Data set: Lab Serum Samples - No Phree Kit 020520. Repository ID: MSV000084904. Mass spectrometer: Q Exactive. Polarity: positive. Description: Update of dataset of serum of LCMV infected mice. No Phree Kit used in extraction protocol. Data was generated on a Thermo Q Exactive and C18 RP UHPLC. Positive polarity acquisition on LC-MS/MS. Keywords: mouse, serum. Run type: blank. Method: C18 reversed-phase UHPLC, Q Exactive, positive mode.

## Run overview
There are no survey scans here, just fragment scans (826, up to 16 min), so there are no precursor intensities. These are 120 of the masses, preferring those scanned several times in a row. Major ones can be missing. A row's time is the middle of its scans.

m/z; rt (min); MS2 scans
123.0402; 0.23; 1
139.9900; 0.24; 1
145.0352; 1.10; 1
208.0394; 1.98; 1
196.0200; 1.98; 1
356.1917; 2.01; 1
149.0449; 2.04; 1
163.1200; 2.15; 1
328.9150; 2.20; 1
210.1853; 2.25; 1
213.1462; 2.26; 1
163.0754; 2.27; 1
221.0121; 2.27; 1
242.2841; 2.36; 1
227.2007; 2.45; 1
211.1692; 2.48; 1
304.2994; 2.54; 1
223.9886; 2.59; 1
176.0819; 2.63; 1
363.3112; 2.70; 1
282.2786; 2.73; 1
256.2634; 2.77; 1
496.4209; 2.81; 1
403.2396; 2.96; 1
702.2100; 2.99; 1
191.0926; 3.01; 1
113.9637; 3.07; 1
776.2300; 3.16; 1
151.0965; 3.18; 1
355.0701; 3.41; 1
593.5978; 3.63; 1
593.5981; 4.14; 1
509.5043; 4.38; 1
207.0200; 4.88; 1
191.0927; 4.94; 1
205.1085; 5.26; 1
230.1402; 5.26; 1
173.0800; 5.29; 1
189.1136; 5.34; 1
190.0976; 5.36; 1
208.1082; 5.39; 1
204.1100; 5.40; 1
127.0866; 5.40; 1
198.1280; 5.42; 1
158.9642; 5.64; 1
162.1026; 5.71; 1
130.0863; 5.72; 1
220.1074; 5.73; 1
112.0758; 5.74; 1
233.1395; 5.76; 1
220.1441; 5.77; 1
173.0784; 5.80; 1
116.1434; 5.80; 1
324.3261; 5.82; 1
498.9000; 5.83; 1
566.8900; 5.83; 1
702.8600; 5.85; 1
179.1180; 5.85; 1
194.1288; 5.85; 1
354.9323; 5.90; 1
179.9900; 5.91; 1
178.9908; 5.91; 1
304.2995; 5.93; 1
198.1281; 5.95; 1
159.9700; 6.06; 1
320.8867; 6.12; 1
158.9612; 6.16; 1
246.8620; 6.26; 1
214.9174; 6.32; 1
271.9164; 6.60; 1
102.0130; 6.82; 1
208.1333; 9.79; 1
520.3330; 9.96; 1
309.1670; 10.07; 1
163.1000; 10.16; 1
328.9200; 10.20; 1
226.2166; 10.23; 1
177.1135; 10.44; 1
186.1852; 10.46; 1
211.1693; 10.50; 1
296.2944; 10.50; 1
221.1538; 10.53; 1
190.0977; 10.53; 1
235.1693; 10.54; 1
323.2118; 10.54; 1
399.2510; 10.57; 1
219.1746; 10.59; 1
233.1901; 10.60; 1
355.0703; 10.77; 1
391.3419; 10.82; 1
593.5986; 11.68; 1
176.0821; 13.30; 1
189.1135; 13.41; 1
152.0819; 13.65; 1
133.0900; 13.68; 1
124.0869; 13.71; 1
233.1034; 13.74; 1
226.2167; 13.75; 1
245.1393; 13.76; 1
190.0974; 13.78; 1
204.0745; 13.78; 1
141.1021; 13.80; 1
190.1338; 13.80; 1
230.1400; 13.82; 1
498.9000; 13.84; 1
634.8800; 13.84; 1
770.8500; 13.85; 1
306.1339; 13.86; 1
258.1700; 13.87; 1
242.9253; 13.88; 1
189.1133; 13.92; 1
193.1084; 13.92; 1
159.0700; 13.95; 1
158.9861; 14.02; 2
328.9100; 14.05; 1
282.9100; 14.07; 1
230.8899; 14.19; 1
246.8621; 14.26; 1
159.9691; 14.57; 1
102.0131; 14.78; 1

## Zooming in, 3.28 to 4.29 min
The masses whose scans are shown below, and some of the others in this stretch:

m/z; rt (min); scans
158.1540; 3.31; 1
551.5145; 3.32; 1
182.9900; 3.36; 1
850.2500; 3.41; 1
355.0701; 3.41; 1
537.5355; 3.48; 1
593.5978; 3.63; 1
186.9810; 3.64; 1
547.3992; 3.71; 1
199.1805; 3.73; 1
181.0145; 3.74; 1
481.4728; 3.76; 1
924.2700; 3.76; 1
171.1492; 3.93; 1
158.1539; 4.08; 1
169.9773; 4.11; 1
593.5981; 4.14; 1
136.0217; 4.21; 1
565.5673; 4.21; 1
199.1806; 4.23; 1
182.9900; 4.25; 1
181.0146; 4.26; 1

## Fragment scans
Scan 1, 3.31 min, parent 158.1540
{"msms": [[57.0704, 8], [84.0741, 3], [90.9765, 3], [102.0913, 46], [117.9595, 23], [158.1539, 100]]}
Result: Ion C9H20NO+, likely [M+H]+ of C9H19NO; structure open.
Possible structures for C9H19NO [M+H]+ (probability):
- 42% N,N-dibutylformamide, CCCCN(C=O)CCCC
- 6% N-tert-butyl-2,2-dimethylpropanamide, CC(C)(C)NC(=O)C(C)(C)C
- 52% something else
Peaks:
- 158.1539 = precursor
- 102.0913 = C5H12NO+
- 57.0704 = C4H9+

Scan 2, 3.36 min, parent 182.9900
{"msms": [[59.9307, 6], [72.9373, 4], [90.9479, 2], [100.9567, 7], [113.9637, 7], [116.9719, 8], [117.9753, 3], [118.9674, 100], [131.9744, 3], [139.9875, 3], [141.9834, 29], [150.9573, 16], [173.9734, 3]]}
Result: Likely inorganic or metal-containing ion.

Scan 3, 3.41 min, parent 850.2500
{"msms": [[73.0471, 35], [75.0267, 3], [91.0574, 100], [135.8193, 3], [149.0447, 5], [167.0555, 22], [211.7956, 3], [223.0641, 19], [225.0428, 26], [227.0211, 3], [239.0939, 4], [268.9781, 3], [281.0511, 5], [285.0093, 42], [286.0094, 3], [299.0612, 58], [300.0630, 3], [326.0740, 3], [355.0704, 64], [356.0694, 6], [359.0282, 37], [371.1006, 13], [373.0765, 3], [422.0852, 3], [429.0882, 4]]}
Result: Likely siloxane background ion.

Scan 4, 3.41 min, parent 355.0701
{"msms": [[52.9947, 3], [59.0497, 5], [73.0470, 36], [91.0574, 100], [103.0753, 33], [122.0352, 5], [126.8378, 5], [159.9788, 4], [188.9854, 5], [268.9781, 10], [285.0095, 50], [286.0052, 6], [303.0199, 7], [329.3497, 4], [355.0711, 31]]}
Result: Likely siloxane background ion.

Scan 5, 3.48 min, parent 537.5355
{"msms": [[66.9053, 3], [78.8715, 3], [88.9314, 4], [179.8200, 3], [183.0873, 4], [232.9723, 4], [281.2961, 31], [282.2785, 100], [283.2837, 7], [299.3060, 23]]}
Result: Best ion formula, uncertain: C34H69N2O2+. This spectrum alone may not be enough to confirm it.

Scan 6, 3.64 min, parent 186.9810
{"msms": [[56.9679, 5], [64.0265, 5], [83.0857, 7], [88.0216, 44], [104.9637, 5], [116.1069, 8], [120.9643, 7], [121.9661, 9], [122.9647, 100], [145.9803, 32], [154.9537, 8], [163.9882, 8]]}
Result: Precursor loses CH2O2 + H2O to 122.9647.

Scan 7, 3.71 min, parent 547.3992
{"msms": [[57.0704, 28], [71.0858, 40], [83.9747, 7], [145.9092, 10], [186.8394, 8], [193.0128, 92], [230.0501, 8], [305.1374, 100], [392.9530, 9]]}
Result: No confident match or formula.

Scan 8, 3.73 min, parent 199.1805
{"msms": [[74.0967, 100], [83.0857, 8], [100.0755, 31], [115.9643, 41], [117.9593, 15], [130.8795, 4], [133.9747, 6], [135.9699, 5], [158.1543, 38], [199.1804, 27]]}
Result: The ion is C11H23N2O+.
Peaks:
- 199.1804 = precursor
- 158.1543 = C9H20NO+
- 100.0755 = C5H10NO+
- 83.0857 = C6H11+
- 74.0967 = C4H12N+

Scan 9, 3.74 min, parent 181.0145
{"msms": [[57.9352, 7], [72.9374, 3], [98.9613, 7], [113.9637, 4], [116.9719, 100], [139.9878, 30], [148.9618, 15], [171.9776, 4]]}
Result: Likely inorganic or metal-containing ion.

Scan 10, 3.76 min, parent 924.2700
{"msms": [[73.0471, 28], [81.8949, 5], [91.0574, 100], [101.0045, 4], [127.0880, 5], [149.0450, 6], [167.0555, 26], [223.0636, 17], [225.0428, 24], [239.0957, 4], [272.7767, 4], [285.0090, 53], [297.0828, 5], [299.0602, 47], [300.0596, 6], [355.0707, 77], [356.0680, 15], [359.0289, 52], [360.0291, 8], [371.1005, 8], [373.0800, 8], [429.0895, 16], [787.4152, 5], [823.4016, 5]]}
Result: Likely siloxane background ion.

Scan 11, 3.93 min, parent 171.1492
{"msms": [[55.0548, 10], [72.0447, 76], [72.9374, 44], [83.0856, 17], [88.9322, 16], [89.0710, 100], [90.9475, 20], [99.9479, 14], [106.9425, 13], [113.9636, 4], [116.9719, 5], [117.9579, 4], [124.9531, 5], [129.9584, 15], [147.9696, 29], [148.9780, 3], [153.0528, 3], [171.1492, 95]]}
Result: Ion C9H19N2O+, likely [M+H]+ of C9H18N2O; structure open.
Possible structures for C9H18N2O [M+H]+ (probability):
- 29% 3-Cyclohexyl-1,1-dimethylurea, CN(C)C(=O)NC1CCCCC1
- 71% something else
Peaks:
- 171.1492 = precursor
- 89.0710 = C3H9N2O+
- 83.0856 = C6H11+
- 72.0447 = C3H6NO+
- 55.0548 = C4H7+

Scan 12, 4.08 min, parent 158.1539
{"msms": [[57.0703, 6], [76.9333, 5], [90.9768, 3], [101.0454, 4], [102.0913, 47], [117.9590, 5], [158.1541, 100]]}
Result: Ion C9H20NO+, likely [M+H]+ of C9H19NO; structure open.
Peaks:
- 158.1541 = precursor
- 102.0913 = C5H12NO+
- 57.0703 = C4H9+

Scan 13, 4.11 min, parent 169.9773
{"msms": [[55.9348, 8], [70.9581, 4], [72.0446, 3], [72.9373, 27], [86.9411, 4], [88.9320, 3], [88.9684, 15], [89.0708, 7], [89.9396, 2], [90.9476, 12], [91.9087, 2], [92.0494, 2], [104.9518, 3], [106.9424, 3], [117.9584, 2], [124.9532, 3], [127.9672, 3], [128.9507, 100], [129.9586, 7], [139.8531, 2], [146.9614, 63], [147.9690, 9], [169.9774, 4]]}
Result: Likely inorganic or metal-containing ion.

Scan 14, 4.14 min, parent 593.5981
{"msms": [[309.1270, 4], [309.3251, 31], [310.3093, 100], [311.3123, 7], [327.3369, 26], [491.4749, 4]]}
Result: Best ion formula, uncertain: C38H77N2O2+. This spectrum alone may not be enough to confirm it.

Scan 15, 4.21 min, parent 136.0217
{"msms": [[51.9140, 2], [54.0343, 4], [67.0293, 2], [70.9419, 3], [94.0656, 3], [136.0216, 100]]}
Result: Ion C7H6NS+, likely [M+H]+ of C7H5NS; structure open.

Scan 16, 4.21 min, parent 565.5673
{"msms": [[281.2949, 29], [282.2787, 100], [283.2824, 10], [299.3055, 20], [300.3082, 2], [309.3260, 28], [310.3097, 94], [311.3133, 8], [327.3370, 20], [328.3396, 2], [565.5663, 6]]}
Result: Best ion formula, uncertain: C36H73N2O2+. This spectrum alone may not be enough to confirm it.

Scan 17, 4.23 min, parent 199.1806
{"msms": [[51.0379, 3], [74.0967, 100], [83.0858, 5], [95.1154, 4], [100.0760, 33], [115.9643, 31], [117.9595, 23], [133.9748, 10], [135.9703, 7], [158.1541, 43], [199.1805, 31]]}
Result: The ion is C11H23N2O+.
Peaks:
- 199.1805 = precursor
- 158.1541 = C9H20NO+
- 100.0760 = C5H10NO+
- 83.0858 = C6H11+
- 74.0967 = C4H12N+

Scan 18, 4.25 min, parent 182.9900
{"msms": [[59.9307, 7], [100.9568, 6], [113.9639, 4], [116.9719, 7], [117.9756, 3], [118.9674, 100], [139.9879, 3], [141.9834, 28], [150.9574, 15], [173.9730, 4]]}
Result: Likely inorganic or metal-containing ion.

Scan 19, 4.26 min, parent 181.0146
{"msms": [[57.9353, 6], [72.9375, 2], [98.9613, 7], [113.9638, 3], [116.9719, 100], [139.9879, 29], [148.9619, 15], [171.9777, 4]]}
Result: Likely inorganic or metal-containing ion.

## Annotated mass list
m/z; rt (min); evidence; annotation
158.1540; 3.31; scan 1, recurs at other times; probably C9H19NO [M+H]+ (perhaps background, or a peak's tail)
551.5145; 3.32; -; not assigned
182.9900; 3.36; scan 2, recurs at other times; probably an inorganic or metal-containing ion (perhaps background, or a peak's tail)
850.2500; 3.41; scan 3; probably a siloxane background ion
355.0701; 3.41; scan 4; probably a siloxane background ion
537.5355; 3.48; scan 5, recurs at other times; tentatively C34H69N2O2+ (perhaps background, or a peak's tail)
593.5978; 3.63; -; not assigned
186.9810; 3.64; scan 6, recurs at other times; not assigned (perhaps background, or a peak's tail)
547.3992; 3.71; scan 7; not assigned
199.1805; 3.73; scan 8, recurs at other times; C11H23N2O+ (perhaps background, or a peak's tail)
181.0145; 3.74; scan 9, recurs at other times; probably an inorganic or metal-containing ion (perhaps background, or a peak's tail)
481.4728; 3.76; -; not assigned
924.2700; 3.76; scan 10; probably a siloxane background ion
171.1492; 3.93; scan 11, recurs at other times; probably C9H18N2O [M+H]+ (perhaps background, or a peak's tail)
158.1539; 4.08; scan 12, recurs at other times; probably C9H19NO [M+H]+ (perhaps background, or a peak's tail)
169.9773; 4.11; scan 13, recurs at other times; probably an inorganic or metal-containing ion (perhaps background, or a peak's tail)
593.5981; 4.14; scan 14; tentatively C38H77N2O2+
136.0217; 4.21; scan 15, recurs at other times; probably C7H5NS [M+H]+ (perhaps background, or a peak's tail)
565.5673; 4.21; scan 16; tentatively C36H73N2O2+
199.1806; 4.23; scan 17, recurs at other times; C11H23N2O+ (perhaps background, or a peak's tail)
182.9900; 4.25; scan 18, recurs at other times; probably an inorganic or metal-containing ion (perhaps background, or a peak's tail)
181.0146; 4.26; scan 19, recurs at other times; probably an inorganic or metal-containing ion (perhaps background, or a peak's tail)